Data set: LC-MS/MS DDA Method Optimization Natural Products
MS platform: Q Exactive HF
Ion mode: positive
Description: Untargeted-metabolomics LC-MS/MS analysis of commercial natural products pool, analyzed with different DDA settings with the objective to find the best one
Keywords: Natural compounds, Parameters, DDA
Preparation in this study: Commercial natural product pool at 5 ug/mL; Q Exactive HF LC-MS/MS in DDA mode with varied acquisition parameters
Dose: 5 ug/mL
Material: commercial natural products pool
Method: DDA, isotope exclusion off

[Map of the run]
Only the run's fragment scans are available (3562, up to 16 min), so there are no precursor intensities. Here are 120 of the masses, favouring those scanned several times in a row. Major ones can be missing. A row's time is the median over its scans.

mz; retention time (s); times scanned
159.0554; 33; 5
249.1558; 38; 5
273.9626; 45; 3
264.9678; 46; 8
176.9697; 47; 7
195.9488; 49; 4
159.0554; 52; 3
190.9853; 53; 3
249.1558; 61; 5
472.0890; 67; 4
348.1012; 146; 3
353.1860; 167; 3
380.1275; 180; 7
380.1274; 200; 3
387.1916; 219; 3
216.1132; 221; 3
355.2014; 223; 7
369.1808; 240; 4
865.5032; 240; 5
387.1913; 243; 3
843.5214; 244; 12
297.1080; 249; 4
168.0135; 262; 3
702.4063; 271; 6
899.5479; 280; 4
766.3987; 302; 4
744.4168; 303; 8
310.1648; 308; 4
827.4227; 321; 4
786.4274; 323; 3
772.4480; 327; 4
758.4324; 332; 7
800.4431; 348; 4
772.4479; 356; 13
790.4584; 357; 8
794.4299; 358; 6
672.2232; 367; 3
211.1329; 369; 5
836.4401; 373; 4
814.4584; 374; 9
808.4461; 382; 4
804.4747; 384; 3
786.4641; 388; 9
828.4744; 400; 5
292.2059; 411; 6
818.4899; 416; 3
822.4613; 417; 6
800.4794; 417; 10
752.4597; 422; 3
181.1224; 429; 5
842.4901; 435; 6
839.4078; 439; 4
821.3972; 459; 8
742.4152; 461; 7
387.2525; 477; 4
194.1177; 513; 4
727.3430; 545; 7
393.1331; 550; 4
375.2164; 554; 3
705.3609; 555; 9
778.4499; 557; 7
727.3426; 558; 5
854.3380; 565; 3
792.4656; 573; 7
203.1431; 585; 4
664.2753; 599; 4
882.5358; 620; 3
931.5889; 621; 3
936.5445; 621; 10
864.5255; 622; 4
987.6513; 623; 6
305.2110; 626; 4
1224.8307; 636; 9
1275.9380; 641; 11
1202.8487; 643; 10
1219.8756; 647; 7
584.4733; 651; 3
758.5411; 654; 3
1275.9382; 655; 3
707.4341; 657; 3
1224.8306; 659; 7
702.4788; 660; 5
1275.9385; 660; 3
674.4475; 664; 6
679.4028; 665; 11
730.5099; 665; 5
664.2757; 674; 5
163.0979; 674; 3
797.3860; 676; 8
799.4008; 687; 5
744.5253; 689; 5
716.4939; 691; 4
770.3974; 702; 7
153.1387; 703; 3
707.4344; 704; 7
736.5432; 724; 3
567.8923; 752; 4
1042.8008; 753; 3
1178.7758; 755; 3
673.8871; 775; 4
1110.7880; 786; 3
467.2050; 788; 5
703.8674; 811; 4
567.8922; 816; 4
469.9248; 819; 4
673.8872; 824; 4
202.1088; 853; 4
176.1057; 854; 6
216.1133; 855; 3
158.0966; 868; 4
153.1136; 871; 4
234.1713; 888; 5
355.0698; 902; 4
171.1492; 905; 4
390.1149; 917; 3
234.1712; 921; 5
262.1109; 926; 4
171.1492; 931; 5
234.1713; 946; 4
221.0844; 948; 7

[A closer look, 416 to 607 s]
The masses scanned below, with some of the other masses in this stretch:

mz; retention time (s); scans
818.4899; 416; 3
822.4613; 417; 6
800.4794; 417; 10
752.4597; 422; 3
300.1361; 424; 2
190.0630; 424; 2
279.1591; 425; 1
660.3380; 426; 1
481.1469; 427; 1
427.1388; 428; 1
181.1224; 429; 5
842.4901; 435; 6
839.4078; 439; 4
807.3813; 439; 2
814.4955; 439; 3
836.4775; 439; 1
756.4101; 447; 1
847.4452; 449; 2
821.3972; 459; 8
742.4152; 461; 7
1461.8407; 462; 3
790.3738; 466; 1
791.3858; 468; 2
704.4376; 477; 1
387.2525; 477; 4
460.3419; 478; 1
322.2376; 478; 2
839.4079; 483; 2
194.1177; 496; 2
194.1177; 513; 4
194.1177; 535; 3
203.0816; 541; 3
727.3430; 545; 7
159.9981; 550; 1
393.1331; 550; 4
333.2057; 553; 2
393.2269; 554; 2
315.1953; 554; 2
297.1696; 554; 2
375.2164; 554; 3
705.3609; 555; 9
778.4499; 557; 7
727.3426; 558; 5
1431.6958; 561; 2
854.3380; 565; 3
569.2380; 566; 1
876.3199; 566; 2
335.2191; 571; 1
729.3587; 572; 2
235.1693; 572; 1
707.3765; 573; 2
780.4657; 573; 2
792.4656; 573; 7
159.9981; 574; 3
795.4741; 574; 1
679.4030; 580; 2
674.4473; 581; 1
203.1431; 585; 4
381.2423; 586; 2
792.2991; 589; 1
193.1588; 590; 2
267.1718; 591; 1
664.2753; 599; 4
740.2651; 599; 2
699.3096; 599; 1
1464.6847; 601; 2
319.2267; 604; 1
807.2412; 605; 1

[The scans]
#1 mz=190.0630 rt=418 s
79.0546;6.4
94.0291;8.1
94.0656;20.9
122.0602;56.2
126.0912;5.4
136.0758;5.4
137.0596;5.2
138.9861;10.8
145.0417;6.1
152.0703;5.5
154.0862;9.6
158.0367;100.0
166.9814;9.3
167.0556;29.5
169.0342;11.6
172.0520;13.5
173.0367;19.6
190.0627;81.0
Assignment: Composition C8H13ClNO2+; not identified further.
Assigned peaks:
  190.0627: C8H13ClNO2+ (precursor)
  173.0367: C8H10ClO2+
  172.0520: C8H11ClNO+
  158.0367: C7H9ClNO+
  154.0862: C8H12NO2+
  145.0417: C7H10ClO+
  136.0758: C8H10NO+
  126.0912: C7H12NO+
  122.0602: C7H8NO+
  94.0656: C6H8N+
  94.0291: C5H4NO+
  79.0546: C6H7+

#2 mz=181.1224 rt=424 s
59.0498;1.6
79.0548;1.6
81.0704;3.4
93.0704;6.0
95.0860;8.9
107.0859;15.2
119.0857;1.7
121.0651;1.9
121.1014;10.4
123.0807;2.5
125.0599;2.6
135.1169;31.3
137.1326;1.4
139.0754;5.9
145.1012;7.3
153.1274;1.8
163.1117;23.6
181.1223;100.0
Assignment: [M+H]+, C11H16O2, CC1(C)CCCC2(C)OC(=O)C=C12, Dihydroactinidiolide [level 2].
Assigned peaks:
  181.1223: C11H17O2+ (precursor)
  163.1117: C11H15O+
  153.1274: C10H17O+
  145.1012: C11H13+
  139.0754: C8H11O2+
  137.1326: C10H17+
  135.1169: C10H15+
  125.0599: C7H9O2+
  123.0807: C8H11O+
  121.1014: C9H13+
  121.0651: C8H9O+
  119.0857: C9H11+
  107.0859: C8H11+
  95.0860: C7H11+
  93.0704: C7H9+
  81.0704: C6H9+
  79.0548: C6H7+
  59.0498: C3H7O+

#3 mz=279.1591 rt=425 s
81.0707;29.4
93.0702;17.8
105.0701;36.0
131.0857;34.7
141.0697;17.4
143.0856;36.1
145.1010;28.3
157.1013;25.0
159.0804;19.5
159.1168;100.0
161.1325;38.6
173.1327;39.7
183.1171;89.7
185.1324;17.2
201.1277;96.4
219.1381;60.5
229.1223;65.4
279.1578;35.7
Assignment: Composition C16H23O4+; not identified further. Class: Prenol lipids.
Assigned peaks:
  279.1578: C16H23O4+ (precursor)
  229.1223: C15H17O2+
  219.1381: C14H19O2+
  201.1277: C14H17O+
  185.1324: C14H17+
  183.1171: C14H15+
  173.1327: C13H17+
  161.1325: C12H17+
  159.1168: C12H15+
  159.0804: C11H11O+
  157.1013: C12H13+
  145.1010: C11H13+
  143.0856: C11H11+
  141.0697: C11H9+
  131.0857: C10H11+
  105.0701: C8H9+
  93.0702: C7H9+
  81.0707: C6H9+

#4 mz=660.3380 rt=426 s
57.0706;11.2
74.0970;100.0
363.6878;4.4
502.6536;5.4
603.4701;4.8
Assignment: By mass alone: 74.0970 C4H12N+. Tentative formulas, best first: C35H50NO11+, score 0.21. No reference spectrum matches.

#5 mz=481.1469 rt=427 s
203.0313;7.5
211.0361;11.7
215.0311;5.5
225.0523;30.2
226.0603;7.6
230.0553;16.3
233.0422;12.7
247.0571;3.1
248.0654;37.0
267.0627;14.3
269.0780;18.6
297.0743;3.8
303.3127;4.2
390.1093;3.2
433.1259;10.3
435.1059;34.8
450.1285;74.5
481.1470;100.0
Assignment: Likely formula C24H26O9 ([M+Na]+, ion C24H26NaO9+).
Assigned peaks:
  481.1470: C24H26NaO9+ (precursor)
  450.1285: C23H23NaO8+•
  435.1059: C22H20NaO8+
  433.1259: C23H22NaO7+
  297.0743: C15H14NaO5+
  269.0780: C14H14NaO4+
  267.0627: C14H12NaO4+
  248.0654: C11H13NaO5+•
  247.0571: C11H12NaO5+
  233.0422: C10H10NaO5+
  230.0553: C11H11NaO4+•
  226.0603: C12H11NaO3+•
  225.0523: C12H10NaO3+
  215.0311: C10H8NaO4+
  211.0361: C11H8NaO3+
  203.0313: C9H8NaO4+

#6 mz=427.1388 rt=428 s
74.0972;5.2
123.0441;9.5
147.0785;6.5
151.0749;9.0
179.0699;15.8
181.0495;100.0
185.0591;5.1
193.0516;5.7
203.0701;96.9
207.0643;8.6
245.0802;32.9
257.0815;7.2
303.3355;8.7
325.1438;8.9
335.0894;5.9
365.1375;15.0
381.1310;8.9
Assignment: Likely formula C23H22O8 ([M+H]+, ion C23H23O8+).
Structure candidates for C23H22O8 [M+H]+, most likely first:
  18% COc1cc2c(cc1OC)C1(O)C(=O)c3ccc4c(c3OC1C(O)O2)C=CC(C)(C)O4
  8% COc1cc2c(cc1OC)C(=O)C(Oc1c(C(=O)O)ccc3c1C=CC(C)(C)O3)CO2
  7% C=C(C)C1Cc2c(ccc3c2OC2C(O)Oc4cc(OC)c(OC)cc4C2(O)C3=O)O1
  67% something else
Assigned peaks:
  325.1438: C20H21O4+
  257.0815: C15H13O4+
  245.0802: C14H13O4+
  203.0701: C12H11O3+
  185.0591: C12H9O2+
  181.0495: C9H9O4+
  179.0699: C10H11O3+
  151.0749: C9H11O2+
  123.0441: C7H7O2+

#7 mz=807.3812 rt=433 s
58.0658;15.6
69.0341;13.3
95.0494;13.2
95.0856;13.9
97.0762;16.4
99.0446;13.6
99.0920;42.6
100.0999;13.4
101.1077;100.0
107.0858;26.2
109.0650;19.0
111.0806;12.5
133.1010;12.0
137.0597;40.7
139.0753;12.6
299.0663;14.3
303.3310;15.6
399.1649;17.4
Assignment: Likely formula C42H54N4O12 ([M+H]+, ion C42H55N4O12+). Class: Naphthofurans.
Structure candidates for C42H54N4O12 [M+H]+, most likely first:
  19% CC(=O)OC1C(C)C(=O)C=COC2(C)Oc3c(C)c(O)c4c(O)c(c(C=NN5CCN(C)CC5)c(O)c4c3C2=O)NC(=O)C(C)=CC=CC(C)C(O)C(C)C(O)C1C
  81% something else
Assigned peaks:
  399.1649: C19H27O9+
  299.0663: C15H11N2O5+
  139.0753: C8H11O2+
  137.0597: C8H9O2+
  133.1010: C10H13+
  111.0806: C7H11O+
  109.0650: C7H9O+
  107.0858: C8H11+
  101.1077: C5H13N2+
  99.0920: C5H11N2+
  99.0446: C5H7O2+
  97.0762: C5H9N2+
  95.0856: C7H11+
  95.0494: C6H7O+
  69.0341: C4H5O+
  58.0658: C3H8N+

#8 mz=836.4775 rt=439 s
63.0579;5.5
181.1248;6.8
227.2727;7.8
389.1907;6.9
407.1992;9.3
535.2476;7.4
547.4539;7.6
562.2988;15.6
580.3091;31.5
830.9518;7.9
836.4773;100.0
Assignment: Likely formula C42H71NO14 ([M+Na]+, ion C42H71NNaO14+). Class: Fatty Acyls. Another ion of the same compound would help confirm this.
Assigned peaks:
  836.4773: C42H71NNaO14+ (precursor)
  580.3091: C28H47NNaO10+
  562.2988: C28H45NNaO9+
  389.1907: C29H25O+
  227.2727: C16H35+

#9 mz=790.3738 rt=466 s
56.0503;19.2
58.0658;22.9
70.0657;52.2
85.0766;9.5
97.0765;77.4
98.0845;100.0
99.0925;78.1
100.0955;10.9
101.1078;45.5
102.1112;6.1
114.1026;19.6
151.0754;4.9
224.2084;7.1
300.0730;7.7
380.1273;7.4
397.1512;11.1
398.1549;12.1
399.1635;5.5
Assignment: Ion formula probably C42H53N4O11+. What was isolated is the M+1 isotope of that ion.

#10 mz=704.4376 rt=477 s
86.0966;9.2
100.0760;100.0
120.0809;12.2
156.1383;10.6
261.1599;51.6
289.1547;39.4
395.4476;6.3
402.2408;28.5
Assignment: Likely formula C40H57N5O6 ([M+H]+, ion C40H58N5O6+). Class: Polypeptides.
Structure candidates, most likely first:
  46% C=C(C)C(=O)C(CC(C)C)NC(=O)C(Cc1ccccc1)NC(=O)C(CC(C)C)NC(=O)C(CCc1ccccc1)NC(=O)CN1CCOCC1 as [M+H]+
  14% CC(C)CC(NC(=O)C(CCc1ccccc1)NC(=O)CN1CCOCC1)C(=O)NC(Cc1ccccc1)C(=O)NC(CC(C)C)C(=O)C(C)(C)O as [M+H-H2O]+
  40% something else
Assigned peaks:
  289.1547: C16H21N2O3+
  261.1599: C15H21N2O2+
  156.1383: C9H18NO+
  120.0809: C8H10N+
  100.0760: C5H10NO+
  86.0966: C5H12N+

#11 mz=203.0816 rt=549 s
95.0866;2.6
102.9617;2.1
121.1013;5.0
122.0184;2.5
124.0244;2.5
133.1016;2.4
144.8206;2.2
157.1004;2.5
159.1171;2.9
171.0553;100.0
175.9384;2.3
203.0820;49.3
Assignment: Likely formula C11H10N2O2 ([M+H]+, ion C11H11N2O2+). A better scan would help confirm this.
Assigned peaks:
  203.0820: C11H11N2O2+ (precursor)
  171.0553: C10H7N2O+

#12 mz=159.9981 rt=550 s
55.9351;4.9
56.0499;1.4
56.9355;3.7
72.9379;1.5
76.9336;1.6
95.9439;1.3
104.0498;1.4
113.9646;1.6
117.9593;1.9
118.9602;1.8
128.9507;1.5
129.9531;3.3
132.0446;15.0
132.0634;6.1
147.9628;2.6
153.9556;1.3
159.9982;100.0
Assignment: No formula scored well. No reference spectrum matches.

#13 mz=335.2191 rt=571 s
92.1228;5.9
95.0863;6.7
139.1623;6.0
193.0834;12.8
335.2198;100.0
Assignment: Ion formula probably C18H32NaO4+.
Assigned peaks:
  335.2198: C18H32NaO4+ (precursor)
  193.0834: C9H14NaO3+
  95.0863: C7H11+

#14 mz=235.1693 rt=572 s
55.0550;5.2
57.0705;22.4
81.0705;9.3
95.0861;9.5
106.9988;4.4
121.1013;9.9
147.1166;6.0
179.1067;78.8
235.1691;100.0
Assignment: Tentatively 3,5-Ditert-butyl-4-hydroxybenzaldehyde, CC(C)(C)c1cc(C=O)cc(C(C)(C)C)c1O or a related isomer (C15H22O2, [M+H]+).
Structure candidates for C15H22O2 [M+H]+, most likely first:
  42% 3,5-Ditert-butyl-4-hydroxybenzaldehyde, CC(C)(C)c1cc(C=O)cc(C(C)(C)C)c1O
  6% 3,5-Di-tert-butylsalicylaldehyde, CC(C)(C)c1cc(C=O)c(O)c(C(C)(C)C)c1
  52% something else
Assigned peaks:
  235.1691: C15H23O2+ (precursor)
  179.1067: C11H15O2+
  147.1166: C11H15+
  121.1013: C9H13+
  95.0861: C7H11+
  81.0705: C6H9+
  57.0705: C4H9+
  55.0550: C4H7+

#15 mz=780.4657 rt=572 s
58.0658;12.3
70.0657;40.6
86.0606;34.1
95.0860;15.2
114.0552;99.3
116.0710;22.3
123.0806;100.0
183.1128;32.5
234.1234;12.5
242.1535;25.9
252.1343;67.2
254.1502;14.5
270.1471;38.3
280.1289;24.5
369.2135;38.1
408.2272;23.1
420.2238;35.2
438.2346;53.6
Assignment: By mass alone: 123.0806 C8H11O+, 116.0710 C5H10NO2+, 114.0552 C5H8NO2+, 95.0860 C7H11+, 86.0606 C4H8NO+. No formula scored well. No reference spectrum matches.

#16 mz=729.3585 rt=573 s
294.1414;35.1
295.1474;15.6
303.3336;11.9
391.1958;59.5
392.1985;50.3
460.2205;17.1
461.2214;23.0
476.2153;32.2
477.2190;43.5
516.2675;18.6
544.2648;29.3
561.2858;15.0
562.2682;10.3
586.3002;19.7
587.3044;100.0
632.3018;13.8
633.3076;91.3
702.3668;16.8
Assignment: Likely formula C37H50N6O8 ([M+Na]+, ion C37H50N6NaO8+). Class: Peptidomimetics.
Structure candidates for C37H50N6O8 [M+Na]+, most likely first:
  14% CCCC=CC=CC(=O)NC(Cc1ccccc1)C(=O)NC1COC(=O)C2CCCN2C(=O)C(C)NC(=O)C(C)N(C)C(=O)C2CCCN2C1=O (in silico)
  86% something else
Assigned peaks:
  587.3044: C28H44N4NaO8+
  586.3002: C31H41N5NaO5+
  461.2214: C29H30N2NaO2+
  391.1958: C17H28N4NaO5+
  294.1414: C9H20N5O6+

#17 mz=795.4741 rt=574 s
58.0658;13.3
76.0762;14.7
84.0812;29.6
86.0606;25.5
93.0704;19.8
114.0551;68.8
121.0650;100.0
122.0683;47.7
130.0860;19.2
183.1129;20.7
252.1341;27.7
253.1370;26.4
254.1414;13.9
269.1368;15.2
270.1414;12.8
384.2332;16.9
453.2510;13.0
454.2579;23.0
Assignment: By mass alone: 130.0860 C6H12NO2+, 121.0650 C8H9O+, 114.0551 C5H8NO2+, 93.0704 C7H9+, 86.0606 C4H8NO+, 84.0812 C5H10N+, 76.0762 C3H10NO+. No formula scored well. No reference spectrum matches.

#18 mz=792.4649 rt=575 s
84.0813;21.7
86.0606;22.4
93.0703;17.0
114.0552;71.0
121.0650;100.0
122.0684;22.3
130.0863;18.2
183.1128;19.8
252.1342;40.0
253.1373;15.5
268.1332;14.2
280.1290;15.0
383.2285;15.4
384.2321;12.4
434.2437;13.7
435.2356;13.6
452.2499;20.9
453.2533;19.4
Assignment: By mass alone: 130.0863 C6H12NO2+, 121.0650 C8H9O+, 114.0552 C5H8NO2+, 93.0703 C7H9+, 86.0606 C4H8NO+, 84.0813 C5H10N+. No formula scored well. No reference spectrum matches.

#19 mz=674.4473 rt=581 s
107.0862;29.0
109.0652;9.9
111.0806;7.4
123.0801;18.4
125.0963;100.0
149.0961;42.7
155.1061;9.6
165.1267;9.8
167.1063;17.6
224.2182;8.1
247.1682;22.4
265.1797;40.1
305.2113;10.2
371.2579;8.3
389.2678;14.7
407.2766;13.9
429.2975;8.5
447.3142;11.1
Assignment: Tentatively Monensin B, COC(C(C)C(=O)O)C(C)C1OC2(CCC(C)(C3CCC(C)(C4OC(C5OC(O)(CO)C(C)CC5C)CC4C)O3)O2)CC(O)C1C or a related isomer (C35H60O11, [M+NH4]+). Class: Fatty Acyls.
Structure candidates for C35H60O11 [M+NH4]+, most likely first:
  24% Monensin B, COC(C(C)C(=O)O)C(C)C1OC2(CCC(C)(C3CCC(C)(C4OC(C5OC(O)(CO)C(C)CC5C)CC4C)O3)O2)CC(O)C1C
  5% CCC1(C2OC(C3OC(O)(CO)C(C)CC3C)CC2C)CCC(C2(C)CCC3(CC(O)C(C)C(C(C)C(O)C(C)C(=O)O)O3)O2)O1
  71% something else
Assigned peaks:
  305.2113: C19H29O3+
  265.1797: C16H25O3+
  167.1063: C10H15O2+
  165.1267: C11H17O+
  155.1061: C9H15O2+
  149.0961: C10H13O+
  125.0963: C8H13O+
  123.0801: C8H11O+
  111.0806: C7H11O+
  109.0652: C7H9O+
  107.0862: C8H11+

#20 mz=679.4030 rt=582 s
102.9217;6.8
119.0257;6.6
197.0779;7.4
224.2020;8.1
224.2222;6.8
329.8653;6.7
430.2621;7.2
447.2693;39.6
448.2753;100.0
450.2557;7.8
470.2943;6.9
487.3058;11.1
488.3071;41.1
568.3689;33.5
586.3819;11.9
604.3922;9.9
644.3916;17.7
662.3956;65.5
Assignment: Appears at about the same time as scan 19, and the two masses fit one molecule, C35H60O11, as [M+NH4]+ there and [M+Na]+ here. So this ion is probably C35H60NaO11+.

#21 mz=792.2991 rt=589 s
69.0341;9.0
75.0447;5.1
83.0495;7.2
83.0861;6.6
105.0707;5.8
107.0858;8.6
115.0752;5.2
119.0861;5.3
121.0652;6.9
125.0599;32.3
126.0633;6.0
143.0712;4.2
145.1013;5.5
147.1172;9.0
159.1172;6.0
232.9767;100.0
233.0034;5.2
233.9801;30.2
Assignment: By mass alone: 159.1172 C12H15+, 147.1172 C11H15+, 145.1013 C11H13+, 125.0599 C7H9O2+, 121.0652 C8H9O+, 119.0861 C9H11+, 115.0752 C6H11O2+, 107.0858 C8H11+, 83.0861 C6H11+, 83.0495 C5H7O+. No formula scored well. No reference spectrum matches.

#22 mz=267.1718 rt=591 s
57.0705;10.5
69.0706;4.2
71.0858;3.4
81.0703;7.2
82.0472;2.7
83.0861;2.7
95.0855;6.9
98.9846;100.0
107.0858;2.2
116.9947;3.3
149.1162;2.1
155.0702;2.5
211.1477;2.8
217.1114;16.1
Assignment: Likely Tributyl phosphate, CCCCOP(=O)(OCCCC)OCCCC (C12H27O4P, [M+H]+). Class: Organic phosphoric acids and derivatives.
Structure candidates for C12H27O4P [M+H]+, most likely first:
  84% Tributyl phosphate, CCCCOP(=O)(OCCCC)OCCCC
  16% something else
Assigned peaks:
  98.9846: H4O4P+
  95.0855: C7H11+
  81.0703: C6H9+
  69.0706: C5H9+
  57.0705: C4H9+

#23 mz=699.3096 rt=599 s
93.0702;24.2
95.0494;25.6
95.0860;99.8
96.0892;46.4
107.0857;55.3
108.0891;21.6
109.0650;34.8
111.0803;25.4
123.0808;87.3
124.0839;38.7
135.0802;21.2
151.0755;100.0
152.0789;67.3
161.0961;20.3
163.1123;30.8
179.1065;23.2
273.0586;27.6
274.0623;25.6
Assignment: By mass alone: 163.1123 C11H15O+, 151.0755 C9H11O2+, 135.0802 C9H11O+, 123.0808 C8H11O+, 111.0803 C7H11O+, 109.0650 C7H9O+, 107.0857 C8H11+, 95.0860 C7H11+, 95.0494 C6H7O+, 93.0702 C7H9+. Tentative formulas, best first: C34H48N2NaO12+, score 0.13. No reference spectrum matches.

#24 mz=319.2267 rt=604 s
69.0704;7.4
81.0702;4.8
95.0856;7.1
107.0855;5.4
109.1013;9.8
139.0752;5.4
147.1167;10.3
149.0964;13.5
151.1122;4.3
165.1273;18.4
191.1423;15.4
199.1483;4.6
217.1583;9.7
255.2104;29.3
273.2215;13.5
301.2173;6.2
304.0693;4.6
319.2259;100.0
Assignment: Likely formula C20H30O3 ([M+H]+, ion C20H31O3+).
Assigned peaks:
  319.2259: C20H31O3+ (precursor)
  301.2173: C20H29O2+
  273.2215: C19H29O+
  255.2104: C19H27+
  217.1583: C15H21O+
  199.1483: C15H19+
  165.1273: C11H17O+
  151.1122: C10H15O+
  149.0964: C10H13O+
  147.1167: C11H15+
  139.0752: C8H11O2+
  109.1013: C8H13+
  107.0855: C8H11+
  95.0856: C7H11+
  81.0702: C6H9+
  69.0704: C5H9+

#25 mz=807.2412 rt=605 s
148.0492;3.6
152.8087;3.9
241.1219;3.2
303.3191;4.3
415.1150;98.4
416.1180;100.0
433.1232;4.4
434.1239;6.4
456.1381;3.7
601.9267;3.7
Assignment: Composition C46H40NaO12+; not identified further. Another ion of the same compound would help confirm this.
Assigned peaks:
  433.1232: C32H17O2+
  416.1180: C30H17NaO+•
  415.1150: C23H20NaO6+

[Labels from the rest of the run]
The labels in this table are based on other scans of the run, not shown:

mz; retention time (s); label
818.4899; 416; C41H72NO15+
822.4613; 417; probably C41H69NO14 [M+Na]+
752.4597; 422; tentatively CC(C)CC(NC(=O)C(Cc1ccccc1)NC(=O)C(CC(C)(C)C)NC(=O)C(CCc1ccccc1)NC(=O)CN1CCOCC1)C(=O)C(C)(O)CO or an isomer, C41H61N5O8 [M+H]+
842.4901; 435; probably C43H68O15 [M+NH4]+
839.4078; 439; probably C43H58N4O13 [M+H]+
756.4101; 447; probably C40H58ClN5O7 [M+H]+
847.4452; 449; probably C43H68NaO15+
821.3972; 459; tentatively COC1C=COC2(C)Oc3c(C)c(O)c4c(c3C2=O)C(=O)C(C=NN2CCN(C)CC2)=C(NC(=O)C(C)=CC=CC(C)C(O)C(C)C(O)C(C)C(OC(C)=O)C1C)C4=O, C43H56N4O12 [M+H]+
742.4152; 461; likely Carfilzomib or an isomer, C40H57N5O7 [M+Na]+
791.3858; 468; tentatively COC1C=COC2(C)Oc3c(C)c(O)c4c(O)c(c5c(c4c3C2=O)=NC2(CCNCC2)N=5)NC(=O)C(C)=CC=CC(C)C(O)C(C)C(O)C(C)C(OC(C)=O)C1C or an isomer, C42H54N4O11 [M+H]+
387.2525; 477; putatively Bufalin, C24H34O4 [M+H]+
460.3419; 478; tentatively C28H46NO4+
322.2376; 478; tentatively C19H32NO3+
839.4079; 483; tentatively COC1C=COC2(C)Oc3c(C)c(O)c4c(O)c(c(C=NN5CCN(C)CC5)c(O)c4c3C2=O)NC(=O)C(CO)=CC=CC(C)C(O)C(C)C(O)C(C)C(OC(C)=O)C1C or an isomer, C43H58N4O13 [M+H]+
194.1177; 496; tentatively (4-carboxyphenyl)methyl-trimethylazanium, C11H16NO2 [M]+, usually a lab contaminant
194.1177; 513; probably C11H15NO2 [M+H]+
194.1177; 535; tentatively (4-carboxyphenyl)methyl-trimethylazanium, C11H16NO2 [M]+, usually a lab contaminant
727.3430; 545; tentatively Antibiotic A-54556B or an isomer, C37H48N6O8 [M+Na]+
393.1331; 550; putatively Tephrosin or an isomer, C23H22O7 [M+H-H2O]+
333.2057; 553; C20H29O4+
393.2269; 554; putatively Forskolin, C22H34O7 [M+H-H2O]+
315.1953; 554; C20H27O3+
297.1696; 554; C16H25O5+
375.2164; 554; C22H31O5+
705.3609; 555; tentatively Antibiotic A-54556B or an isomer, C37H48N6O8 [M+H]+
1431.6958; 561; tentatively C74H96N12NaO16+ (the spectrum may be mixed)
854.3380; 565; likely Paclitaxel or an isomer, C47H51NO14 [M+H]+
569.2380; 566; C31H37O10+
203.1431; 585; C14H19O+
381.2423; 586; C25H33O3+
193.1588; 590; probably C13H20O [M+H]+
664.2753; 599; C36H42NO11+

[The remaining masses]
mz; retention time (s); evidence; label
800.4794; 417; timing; probably [M+H]+ of the molecule that gives 822.4613 (C41H69NO14)
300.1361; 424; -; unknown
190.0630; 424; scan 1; C8H13ClNO2+
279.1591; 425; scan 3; C16H23O4+
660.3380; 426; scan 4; unknown
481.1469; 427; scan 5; probably C24H26O9 [M+Na]+
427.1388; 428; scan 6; probably C23H22O8 [M+H]+
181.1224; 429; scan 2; putatively Dihydroactinidiolide, C11H16O2 [M+H]+
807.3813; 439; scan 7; probably C42H54N4O12 [M+H]+
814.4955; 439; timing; probably [M+H]+ of the molecule that gives 836.4775 (C42H71NO14)
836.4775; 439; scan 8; probably C42H71NO14 [M+Na]+
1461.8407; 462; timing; probably [2M+Na]+ of the molecule that gives 742.4152 (likely Carfilzomib or an isomer)
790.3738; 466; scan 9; perhaps an isotope peak of C42H53N4O11+
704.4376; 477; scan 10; probably C40H57N5O6 [M+H]+
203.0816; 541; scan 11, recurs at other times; probably C11H10N2O2 [M+H]+ (perhaps background, or a peak's tail)
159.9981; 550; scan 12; unknown
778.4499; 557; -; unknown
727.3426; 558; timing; probably [M+Na]+ of the molecule that gives 705.3609 (tentatively Antibiotic A-54556B or an isomer)
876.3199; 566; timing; probably [M+Na]+ of the molecule that gives 854.3380 (likely Paclitaxel or an isomer)
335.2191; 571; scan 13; tentatively C18H32NaO4+
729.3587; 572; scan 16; probably C37H50N6O8 [M+Na]+
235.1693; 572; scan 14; tentatively 3,5-Ditert-butyl-4-hydroxybenzaldehyde or an isomer, C15H22O2 [M+H]+, usually a lab contaminant
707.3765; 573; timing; probably [M+H]+ of the molecule that gives 729.3587 (C37H50N6O8)
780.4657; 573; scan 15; unknown
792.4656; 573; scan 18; unknown
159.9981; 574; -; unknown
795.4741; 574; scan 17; unknown
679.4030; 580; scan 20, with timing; probably [M+Na]+ of the molecule that gives 674.4473 (tentatively Monensin B or an isomer)
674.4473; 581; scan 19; tentatively Monensin B or an isomer, C35H60O11 [M+NH4]+
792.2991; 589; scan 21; unknown
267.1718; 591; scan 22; likely Tributyl phosphate, C12H27O4P [M+H]+, usually a lab contaminant
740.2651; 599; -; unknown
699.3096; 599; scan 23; unknown
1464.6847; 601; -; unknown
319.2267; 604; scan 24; probably C20H30O3 [M+H]+
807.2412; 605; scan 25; probably C46H40NaO12+

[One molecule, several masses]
- At 417 s, 2 masses probably come from one molecule, C41H69NO14: 822.4613 [M+Na]+ and 800.4794 [M+H]+.
- At 439 s, 2 masses probably come from one molecule, C42H71NO14: 836.4775 [M+Na]+ and 814.4955 [M+H]+.
- At 461 s, 2 masses probably come from one molecule, likely Carfilzomib or an isomer (C40H57N5O7): 742.4152 [M+Na]+ and 1461.8407 [2M+Na]+.
- At 555 s, 2 masses probably come from one molecule, tentatively Antibiotic A-54556B or an isomer (C37H48N6O8): 705.3609 [M+H]+ and 727.3426 [M+Na]+.
- At 565 s, 2 masses probably come from one molecule, likely Paclitaxel or an isomer (C47H51NO14): 854.3380 [M+H]+ and 876.3199 [M+Na]+.
- At 572 s, 2 masses probably come from one molecule, C37H50N6O8: 729.3587 [M+Na]+ and 707.3765 [M+H]+.
- At 581 s, 2 masses probably come from one molecule, tentatively Monensin B or an isomer (C35H60O11): 674.4473 [M+NH4]+ and 679.4030 [M+Na]+.